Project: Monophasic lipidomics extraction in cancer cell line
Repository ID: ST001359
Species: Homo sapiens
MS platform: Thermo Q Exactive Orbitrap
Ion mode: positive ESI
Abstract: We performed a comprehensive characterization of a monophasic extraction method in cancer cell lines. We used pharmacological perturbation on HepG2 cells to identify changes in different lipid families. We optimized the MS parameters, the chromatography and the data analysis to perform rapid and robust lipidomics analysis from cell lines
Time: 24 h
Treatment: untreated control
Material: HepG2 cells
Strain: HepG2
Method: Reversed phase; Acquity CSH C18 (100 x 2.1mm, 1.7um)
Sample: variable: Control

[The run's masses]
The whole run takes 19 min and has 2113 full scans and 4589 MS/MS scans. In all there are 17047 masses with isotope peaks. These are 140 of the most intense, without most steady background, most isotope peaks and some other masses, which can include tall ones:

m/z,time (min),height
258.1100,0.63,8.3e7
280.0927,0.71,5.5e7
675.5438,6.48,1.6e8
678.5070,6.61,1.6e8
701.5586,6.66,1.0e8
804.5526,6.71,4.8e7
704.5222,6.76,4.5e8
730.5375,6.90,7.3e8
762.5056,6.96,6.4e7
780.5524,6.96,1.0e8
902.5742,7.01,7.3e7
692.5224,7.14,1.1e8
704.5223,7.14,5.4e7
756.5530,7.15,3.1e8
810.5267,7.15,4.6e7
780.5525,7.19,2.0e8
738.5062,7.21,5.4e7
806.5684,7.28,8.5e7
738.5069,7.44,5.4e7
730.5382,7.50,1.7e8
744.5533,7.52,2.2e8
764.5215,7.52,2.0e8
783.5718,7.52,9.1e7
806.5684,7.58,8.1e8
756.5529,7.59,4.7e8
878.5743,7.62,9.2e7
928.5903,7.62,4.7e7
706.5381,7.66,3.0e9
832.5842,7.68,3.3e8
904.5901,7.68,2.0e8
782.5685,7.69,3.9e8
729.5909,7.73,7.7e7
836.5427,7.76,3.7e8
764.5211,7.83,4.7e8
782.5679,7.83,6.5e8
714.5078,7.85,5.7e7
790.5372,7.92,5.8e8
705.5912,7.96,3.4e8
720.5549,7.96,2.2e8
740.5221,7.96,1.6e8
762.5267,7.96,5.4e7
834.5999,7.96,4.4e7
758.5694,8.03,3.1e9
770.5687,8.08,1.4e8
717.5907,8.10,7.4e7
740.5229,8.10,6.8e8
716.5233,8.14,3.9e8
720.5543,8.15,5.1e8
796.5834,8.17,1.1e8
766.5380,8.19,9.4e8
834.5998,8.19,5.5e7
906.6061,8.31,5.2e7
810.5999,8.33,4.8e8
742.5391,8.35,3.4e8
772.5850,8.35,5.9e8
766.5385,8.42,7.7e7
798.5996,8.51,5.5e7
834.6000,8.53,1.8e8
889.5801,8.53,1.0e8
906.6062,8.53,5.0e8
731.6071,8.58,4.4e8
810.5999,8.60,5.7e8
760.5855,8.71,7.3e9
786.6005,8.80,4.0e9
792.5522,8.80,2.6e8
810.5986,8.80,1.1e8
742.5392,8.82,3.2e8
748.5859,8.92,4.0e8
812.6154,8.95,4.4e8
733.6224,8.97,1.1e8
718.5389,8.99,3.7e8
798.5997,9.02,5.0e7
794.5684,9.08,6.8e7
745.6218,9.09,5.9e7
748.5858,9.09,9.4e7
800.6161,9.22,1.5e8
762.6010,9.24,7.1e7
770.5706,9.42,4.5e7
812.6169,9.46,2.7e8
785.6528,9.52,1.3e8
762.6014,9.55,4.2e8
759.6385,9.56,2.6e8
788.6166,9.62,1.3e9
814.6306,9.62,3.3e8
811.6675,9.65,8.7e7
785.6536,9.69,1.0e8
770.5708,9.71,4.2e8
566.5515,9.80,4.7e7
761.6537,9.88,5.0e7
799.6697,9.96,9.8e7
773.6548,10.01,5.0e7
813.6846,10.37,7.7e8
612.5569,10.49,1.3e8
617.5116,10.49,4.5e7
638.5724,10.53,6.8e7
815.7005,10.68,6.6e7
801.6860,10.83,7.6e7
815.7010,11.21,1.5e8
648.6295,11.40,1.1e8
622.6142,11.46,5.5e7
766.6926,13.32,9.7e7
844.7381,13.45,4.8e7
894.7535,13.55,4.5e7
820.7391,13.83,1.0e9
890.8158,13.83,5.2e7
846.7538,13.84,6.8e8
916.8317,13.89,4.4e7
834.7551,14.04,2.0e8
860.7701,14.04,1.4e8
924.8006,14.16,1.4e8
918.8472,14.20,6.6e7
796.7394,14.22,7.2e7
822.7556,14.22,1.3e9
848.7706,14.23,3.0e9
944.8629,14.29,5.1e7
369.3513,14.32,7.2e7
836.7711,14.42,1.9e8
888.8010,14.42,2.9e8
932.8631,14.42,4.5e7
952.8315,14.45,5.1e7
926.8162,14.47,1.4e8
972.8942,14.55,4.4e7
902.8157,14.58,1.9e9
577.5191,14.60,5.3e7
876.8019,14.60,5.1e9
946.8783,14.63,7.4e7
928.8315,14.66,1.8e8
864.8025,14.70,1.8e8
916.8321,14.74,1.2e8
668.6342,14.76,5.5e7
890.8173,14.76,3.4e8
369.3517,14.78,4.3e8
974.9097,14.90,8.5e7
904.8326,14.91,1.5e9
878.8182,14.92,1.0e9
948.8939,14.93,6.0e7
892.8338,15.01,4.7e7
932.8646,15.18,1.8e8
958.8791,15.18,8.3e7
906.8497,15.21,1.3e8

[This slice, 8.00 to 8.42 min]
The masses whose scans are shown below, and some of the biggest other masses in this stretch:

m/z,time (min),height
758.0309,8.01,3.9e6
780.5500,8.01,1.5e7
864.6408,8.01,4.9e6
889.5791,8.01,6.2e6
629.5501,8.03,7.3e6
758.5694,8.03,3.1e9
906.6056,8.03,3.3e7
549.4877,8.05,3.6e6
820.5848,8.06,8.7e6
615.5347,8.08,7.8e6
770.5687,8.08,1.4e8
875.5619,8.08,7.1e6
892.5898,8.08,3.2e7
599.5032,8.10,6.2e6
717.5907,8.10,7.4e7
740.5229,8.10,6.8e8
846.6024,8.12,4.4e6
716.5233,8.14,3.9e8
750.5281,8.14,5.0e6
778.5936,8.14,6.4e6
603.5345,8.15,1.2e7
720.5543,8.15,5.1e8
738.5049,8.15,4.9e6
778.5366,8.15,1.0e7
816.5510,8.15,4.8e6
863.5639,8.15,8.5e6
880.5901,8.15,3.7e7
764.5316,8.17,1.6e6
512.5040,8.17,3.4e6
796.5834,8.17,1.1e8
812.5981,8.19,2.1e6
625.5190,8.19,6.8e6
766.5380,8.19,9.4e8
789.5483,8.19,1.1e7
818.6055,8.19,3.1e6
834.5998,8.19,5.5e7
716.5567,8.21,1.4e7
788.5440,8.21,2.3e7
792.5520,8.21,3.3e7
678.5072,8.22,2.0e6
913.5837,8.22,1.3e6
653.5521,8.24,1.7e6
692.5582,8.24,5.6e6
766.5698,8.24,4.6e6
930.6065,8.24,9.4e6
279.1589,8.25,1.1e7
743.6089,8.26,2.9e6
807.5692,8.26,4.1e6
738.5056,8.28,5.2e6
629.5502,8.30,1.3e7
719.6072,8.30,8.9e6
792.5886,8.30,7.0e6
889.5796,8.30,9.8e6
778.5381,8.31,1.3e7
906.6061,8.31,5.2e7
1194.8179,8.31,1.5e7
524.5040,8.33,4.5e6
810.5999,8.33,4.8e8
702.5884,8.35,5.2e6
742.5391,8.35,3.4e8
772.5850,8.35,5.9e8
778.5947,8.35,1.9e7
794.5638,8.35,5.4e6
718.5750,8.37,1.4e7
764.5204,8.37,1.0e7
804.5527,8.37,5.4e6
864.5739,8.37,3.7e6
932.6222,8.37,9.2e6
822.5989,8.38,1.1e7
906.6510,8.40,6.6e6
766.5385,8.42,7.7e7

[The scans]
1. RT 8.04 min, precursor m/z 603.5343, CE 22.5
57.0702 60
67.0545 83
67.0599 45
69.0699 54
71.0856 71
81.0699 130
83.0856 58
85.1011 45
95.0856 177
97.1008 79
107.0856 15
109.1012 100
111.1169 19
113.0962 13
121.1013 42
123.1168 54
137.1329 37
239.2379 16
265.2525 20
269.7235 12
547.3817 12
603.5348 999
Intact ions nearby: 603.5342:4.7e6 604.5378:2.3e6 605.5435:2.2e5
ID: Ion C39H71O4+, likely [M+H-H2O]+ of C39H72O5; structure open. Likely class: Glycerolipids.

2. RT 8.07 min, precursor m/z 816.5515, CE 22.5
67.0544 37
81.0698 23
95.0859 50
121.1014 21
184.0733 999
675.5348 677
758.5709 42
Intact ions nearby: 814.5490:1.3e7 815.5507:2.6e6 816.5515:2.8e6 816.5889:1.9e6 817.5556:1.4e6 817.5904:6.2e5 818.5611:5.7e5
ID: The ion is C47H79NO8P+. Likely class: Glycerophospholipids.

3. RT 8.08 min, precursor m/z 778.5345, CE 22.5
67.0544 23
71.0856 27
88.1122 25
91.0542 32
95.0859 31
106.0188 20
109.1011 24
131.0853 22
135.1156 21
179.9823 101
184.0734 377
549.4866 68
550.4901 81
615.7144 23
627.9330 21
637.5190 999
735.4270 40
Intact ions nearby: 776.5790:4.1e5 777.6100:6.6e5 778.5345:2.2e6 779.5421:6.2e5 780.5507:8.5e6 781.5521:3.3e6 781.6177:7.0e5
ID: The ion is C44H77NO8P+. Likely class: Glycerophospholipids.

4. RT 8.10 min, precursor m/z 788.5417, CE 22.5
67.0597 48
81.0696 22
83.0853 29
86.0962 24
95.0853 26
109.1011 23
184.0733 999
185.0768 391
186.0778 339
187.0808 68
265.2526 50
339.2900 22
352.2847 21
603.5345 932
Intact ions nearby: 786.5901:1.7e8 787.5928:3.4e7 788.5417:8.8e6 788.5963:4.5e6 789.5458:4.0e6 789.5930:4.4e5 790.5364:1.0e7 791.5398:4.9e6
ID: Level 3: PS 36:2 | C42H78NO10P | [M+H]+. Only the total of carbons and double bonds is known.

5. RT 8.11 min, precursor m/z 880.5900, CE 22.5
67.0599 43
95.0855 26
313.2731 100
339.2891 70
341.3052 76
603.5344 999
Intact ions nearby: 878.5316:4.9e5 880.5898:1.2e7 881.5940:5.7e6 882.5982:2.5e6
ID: Lipid: PI 36:2 (C45H83O13P, [M+NH4]+).

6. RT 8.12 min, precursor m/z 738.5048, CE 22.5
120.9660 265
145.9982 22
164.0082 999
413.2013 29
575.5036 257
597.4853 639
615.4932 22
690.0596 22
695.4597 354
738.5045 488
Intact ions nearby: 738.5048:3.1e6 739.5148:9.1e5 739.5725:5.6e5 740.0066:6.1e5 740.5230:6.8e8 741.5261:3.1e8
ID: Ion C39H74NNaO8P+, likely [M+Na]+ of C39H74NO8P; structure open. Likely class: Glycerophospholipids.

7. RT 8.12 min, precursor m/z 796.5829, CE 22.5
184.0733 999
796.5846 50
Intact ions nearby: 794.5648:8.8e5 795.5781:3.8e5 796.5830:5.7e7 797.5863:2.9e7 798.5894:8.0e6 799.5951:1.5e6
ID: Tentative composition C45H83NO8P+.

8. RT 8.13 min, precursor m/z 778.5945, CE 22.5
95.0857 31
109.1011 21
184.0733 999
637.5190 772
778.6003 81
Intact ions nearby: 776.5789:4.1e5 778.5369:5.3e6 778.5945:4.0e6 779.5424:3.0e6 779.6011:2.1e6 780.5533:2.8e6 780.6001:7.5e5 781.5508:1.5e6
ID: Fragments: 637.5190 C35H74O7P+, 184.0733 C5H15NO4P+. A weak lead: PS O-36:0, C42H84NO9P, [M+H]+. The spectrum may be mixed.

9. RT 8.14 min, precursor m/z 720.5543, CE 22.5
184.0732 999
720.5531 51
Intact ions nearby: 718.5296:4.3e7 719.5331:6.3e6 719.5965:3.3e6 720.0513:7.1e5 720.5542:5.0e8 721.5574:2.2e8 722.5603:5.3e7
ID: The ion is C39H79NO8P+. Likely class: Glycerophospholipids.

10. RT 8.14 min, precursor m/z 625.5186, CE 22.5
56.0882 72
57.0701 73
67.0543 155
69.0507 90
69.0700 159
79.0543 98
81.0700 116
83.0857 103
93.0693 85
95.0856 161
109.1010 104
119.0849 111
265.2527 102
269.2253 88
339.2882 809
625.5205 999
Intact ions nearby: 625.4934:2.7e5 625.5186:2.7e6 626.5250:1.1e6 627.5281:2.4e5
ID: The ion is C39H70NaO4+. Another ion of the same compound would help confirm this.

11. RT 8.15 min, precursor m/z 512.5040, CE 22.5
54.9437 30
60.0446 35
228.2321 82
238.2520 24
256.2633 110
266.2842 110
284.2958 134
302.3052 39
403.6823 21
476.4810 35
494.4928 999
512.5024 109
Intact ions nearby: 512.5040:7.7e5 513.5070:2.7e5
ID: C32H65NO3, seen as [M+H]+: Cer 32:0;O2. (ceramide)

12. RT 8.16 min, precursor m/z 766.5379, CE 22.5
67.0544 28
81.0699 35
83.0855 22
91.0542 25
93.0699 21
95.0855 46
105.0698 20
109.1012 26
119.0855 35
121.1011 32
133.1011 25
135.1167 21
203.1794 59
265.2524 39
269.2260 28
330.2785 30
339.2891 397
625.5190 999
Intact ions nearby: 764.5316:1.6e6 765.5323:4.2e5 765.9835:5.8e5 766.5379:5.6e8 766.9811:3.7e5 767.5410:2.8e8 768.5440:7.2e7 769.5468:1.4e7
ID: Lipid: PE 38:5 (C43H76NO8P, [M+H]+).

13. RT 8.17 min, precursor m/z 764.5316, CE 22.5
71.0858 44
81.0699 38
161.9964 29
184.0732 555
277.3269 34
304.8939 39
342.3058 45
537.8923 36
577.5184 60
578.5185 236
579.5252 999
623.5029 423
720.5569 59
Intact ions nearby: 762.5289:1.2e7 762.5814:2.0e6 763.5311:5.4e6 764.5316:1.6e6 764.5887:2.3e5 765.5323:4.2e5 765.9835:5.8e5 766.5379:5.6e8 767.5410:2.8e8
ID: Tentative composition C42H80KNO6P+. Another ion of the same compound would help confirm this.

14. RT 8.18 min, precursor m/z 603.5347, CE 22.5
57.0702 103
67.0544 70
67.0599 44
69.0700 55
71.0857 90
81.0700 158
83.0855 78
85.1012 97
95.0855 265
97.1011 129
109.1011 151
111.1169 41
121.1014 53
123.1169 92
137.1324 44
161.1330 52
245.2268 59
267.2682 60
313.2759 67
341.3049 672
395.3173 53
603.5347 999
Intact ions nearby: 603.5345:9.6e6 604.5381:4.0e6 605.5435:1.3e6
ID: Appears at about the same time as scan 5, which has this ion among its fragments, so it may be a piece broken off in the ion source. Going by this scan only: Assigned ions: 341.3049 C21H41O3+, 95.0855 C7H11+. Ion C39H71O4+, likely [M+H-H2O]+ of C39H72O5; structure open. Likely class: Glycerolipids.

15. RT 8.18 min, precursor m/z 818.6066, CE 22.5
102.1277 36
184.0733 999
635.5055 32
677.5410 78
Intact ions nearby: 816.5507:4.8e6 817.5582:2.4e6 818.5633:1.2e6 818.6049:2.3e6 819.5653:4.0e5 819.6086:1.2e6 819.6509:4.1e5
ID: ether phosphatidylcholine; PC O-40:7; C48H84NO7P; [M+H]+.

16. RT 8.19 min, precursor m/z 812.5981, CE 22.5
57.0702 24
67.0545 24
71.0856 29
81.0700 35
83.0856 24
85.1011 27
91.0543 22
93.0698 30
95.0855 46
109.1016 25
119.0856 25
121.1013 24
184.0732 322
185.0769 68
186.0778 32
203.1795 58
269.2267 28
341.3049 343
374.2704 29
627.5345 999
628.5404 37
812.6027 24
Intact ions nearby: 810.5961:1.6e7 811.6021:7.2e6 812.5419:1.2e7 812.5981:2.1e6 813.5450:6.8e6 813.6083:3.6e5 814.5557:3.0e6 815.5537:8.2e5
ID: A weak lead: PC 38:4, C46H84NO8P, [M+H]+. What was isolated is the M+2 isotope of that ion. The spectrum may be mixed.

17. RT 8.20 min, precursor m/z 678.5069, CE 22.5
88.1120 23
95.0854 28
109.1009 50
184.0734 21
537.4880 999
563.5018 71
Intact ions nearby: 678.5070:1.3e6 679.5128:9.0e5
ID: Assigned product ions: 537.4880 C34H65O4+, 109.1009 C8H13+. Lipid: PE 31:0 (C36H72NO8P, [M+H]+).

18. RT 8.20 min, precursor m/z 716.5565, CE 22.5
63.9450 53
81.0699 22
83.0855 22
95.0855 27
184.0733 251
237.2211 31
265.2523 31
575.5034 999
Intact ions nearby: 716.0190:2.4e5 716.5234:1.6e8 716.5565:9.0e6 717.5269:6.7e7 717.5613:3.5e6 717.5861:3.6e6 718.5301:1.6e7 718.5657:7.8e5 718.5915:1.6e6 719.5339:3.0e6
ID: Candidate ion formulas, none certain: C40H79NO7P+, score 0.49. The spectrum may be mixed.

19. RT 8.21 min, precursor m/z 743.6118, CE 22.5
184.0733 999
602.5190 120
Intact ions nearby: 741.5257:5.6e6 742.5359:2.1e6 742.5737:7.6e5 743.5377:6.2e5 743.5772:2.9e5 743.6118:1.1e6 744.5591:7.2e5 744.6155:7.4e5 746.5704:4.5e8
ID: Lipid SM 37:2;O2 (C42H83N2O6P, [M+H]+); chains and positions are not fixed.

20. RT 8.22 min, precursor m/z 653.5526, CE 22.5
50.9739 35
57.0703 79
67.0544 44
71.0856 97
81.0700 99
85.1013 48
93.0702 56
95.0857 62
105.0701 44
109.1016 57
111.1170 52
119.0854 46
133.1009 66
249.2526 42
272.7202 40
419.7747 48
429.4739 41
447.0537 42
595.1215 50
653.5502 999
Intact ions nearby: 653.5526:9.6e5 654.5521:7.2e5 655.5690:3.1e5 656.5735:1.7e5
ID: Ion C43H73O4+, likely [M+H-H2O]+ of C43H74O5; structure open. Likely class: Glycerolipids. A better scan would help confirm this.

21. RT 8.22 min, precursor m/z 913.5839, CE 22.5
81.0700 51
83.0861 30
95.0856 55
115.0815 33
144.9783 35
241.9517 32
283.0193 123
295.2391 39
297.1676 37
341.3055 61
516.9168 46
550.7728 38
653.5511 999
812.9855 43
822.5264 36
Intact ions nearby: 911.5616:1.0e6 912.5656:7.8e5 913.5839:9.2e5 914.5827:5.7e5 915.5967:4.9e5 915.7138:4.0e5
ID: Lipid PI 40:5 (C49H85O13P, [M+H]+); chains and positions are not fixed.

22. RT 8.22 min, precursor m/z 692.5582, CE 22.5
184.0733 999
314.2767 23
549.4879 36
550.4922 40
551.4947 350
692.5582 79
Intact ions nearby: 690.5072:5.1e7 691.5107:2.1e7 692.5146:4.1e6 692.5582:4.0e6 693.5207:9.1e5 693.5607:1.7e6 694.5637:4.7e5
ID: Lipid PC O-30:0 (C38H78NO7P, [M+H]+); chains and positions are not fixed.

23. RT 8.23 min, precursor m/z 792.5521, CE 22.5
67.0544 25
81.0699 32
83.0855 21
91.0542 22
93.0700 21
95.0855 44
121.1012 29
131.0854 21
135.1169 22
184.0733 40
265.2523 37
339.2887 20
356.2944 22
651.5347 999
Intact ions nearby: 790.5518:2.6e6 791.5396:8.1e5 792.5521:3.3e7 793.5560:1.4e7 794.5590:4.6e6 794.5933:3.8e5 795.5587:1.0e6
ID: Fragments are those of a phosphatidylethanolamine. Mass fits PE 40:6, C45H78NO8P, as [M+H]+.

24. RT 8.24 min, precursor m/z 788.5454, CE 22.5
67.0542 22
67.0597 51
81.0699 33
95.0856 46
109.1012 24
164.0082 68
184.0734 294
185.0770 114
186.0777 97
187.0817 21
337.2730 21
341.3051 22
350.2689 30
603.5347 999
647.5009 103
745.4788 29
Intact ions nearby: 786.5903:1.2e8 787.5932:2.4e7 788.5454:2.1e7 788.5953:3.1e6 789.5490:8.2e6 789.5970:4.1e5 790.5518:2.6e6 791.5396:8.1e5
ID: phosphatidylserine; PS 36:2; C42H78NO10P; [M+H]+.

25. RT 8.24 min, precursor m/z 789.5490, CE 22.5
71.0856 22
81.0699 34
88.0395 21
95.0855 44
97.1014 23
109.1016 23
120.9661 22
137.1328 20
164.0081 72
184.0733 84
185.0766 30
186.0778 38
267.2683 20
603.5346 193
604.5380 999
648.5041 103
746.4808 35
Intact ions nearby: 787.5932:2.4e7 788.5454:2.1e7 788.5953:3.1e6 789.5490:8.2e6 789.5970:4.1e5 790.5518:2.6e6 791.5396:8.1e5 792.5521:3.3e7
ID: The ion is C42H79NO10P+. What was isolated is the M+1 isotope of that ion.

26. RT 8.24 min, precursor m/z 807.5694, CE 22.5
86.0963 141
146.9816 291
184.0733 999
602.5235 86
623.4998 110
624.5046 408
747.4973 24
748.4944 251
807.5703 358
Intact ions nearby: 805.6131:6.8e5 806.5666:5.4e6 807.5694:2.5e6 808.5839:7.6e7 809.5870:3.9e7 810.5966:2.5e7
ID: Tentative composition C44H82NNaO8P+. Likely class: Glycerophospholipids. What was isolated is the M+1 isotope of that ion.

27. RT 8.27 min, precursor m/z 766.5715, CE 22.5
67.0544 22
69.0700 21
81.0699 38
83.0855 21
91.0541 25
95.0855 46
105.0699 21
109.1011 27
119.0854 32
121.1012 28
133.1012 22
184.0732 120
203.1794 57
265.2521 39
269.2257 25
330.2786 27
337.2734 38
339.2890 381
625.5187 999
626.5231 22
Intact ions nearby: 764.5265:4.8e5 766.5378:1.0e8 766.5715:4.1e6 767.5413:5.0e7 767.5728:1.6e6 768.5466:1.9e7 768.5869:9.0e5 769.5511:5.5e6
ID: The ion is C44H81NO7P+. Likely class: Glycerophospholipids.

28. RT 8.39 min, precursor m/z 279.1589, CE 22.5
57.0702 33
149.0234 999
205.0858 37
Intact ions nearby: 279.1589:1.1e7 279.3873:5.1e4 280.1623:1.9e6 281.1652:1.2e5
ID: Ion C16H23O4+, likely [M+H]+ of C16H22O4; structure open. Likely class: Benzene and substituted derivatives.
Chance of each structure for C16H22O4 [M+H]+: Dibutyl phthalate, CCCCOC(=O)c1ccccc1C(=O)OCCCC 0.44 | Diisobutyl phthalate, CC(C)COC(=O)c1ccccc1C(=O)OCC(C)C 0.08 | Butyl isobutyl phthalate, CCCCOC(=O)c1ccccc1C(=O)OCC(C)C 0.06 | Octyl hydrogen phthalate, CCCCCCCCOC(=O)c1ccccc1C(=O)O 0.05 | something else 0.37

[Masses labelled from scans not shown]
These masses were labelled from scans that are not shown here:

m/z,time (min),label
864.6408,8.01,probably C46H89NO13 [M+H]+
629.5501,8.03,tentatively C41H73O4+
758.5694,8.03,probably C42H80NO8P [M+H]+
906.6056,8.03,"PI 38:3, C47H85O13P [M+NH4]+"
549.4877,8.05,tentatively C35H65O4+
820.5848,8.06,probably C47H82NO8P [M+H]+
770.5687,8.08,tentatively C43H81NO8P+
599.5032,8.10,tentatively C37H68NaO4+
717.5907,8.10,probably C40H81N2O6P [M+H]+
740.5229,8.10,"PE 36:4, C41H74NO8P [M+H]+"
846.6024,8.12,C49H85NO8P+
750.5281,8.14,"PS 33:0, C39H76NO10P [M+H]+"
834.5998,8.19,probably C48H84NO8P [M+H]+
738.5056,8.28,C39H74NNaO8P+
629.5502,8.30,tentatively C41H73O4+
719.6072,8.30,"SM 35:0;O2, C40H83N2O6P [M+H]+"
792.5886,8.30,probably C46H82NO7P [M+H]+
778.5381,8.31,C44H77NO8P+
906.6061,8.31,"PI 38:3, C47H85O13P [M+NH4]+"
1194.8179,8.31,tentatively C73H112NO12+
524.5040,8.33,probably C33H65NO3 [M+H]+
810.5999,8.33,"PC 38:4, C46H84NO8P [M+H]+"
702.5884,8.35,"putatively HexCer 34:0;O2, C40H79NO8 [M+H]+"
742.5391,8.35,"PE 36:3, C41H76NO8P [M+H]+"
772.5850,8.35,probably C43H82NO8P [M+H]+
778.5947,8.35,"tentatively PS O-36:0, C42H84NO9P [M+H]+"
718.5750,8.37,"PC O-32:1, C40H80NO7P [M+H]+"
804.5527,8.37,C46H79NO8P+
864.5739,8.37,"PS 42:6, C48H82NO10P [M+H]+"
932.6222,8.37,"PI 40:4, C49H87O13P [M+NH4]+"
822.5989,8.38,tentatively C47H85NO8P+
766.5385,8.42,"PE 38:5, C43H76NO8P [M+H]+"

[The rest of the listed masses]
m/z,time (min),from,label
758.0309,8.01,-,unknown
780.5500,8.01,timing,probably [M+Na]+ of the molecule that gives 758.5694 (C42H80NO8P)
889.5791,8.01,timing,probably [M+H]+ of the molecule that gives 906.6056 (PI 38:3)
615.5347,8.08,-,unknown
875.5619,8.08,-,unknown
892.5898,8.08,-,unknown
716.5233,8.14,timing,probably [M+H]+ of the molecule that gives 738.5049 (C39H74NO8P)
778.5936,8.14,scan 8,"tentatively PS O-36:0, C42H84NO9P [M+H]+ (the spectrum may be mixed)"
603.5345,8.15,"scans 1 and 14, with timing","C39H71O4+, probably an in-source fragment of the molecule that gives 880.5901 (PI 36:2)"
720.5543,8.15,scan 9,C39H79NO8P+
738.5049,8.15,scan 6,probably C39H74NO8P [M+Na]+
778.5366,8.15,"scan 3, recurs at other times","C44H77NO8P+ (perhaps background, or a peak's tail)"
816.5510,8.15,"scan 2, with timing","C47H79NO8P+, though it may just be [M+K]+ of the molecule that gives 778.5936 (tentatively PS O-36:0)"
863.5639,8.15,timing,probably [M+H]+ of the molecule that gives 880.5901 (PI 36:2)
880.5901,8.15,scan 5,"PI 36:2, C45H83O13P [M+NH4]+"
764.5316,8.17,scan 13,tentatively C42H80KNO6P+
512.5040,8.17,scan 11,"putatively Cer 32:0;O2, C32H65NO3 [M+H]+"
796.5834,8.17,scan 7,tentatively C45H83NO8P+
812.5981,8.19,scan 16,perhaps an isotope peak of C46H85NO8P+
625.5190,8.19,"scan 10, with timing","C39H70NaO4+, probably an in-source fragment of the molecule that gives 766.5380 (PE 38:5)"
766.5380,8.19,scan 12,"PE 38:5, C43H76NO8P [M+H]+"
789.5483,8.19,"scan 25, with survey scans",probably an isotope peak of 788.5440
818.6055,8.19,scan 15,"PC O-40:7, C48H84NO7P [M+H]+"
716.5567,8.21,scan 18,unknown
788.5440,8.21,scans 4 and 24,"PS 36:2, C42H78NO10P [M+H]+"
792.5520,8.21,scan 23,"PE 40:6, C45H78NO8P [M+H]+"
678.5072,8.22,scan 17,"PE 31:0, C36H72NO8P [M+H]+"
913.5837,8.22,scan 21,"PI 40:5, C49H85O13P [M+H]+"
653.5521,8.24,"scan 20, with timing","C43H73O4+, probably an in-source fragment of the molecule that gives 913.5837 (PI 40:5)"
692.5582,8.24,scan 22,"PC O-30:0, C38H78NO7P [M+H]+"
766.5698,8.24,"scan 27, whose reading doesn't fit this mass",unknown
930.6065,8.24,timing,probably [M+NH4]+ of the molecule that gives 913.5837 (PI 40:5)
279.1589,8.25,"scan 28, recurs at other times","probably C16H22O4 [M+H]+ (perhaps background, or a peak's tail)"
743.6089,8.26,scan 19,"SM 37:2;O2, C42H83N2O6P [M+H]+"
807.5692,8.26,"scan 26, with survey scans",probably an isotope peak of 806.5665
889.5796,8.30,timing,probably [M+H]+ of the molecule that gives 906.6061 (PI 38:3)
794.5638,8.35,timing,probably [M+Na]+ of the molecule that gives 772.5850 (C43H82NO8P)
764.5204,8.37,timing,probably [M+Na]+ of the molecule that gives 742.5391 (PE 36:3)
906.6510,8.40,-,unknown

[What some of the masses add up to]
- At 8.03 min, 2 masses probably come from one molecule, PI 38:3 (C47H85O13P): 906.6056 [M+NH4]+ and 889.5791 [M+H]+.
- At 8.03 min, 2 masses probably come from one molecule, C42H80NO8P: 758.5694 [M+H]+ and 780.5500 [M+Na]+.
- At 8.15 min, 3 masses probably come from one molecule, PI 36:2 (C45H83O13P): 880.5901 [M+NH4]+, 863.5639 [M+H]+ and 603.5345 fragment.
- At 8.15 min, 2 masses probably come from one molecule, C39H74NO8P: 738.5049 [M+Na]+ and 716.5233 [M+H]+.
- At 8.19 min, 2 masses probably come from one molecule, PE 38:5 (C43H76NO8P): 766.5380 [M+H]+ and 625.5190 fragment.
- At 8.22 min, 3 masses probably come from one molecule, PI 40:5 (C49H85O13P): 913.5837 [M+H]+, 930.6065 [M+NH4]+ and 653.5521 fragment.
- At 8.31 min, 2 masses probably come from one molecule, PI 38:3 (C47H85O13P): 906.6061 [M+NH4]+ and 889.5796 [M+H]+.
- At 8.35 min, 2 masses probably come from one molecule, PE 36:3 (C41H76NO8P): 742.5391 [M+H]+ and 764.5204 [M+Na]+.
- At 8.35 min, 2 masses probably come from one molecule, C43H82NO8P: 772.5850 [M+H]+ and 794.5638 [M+Na]+.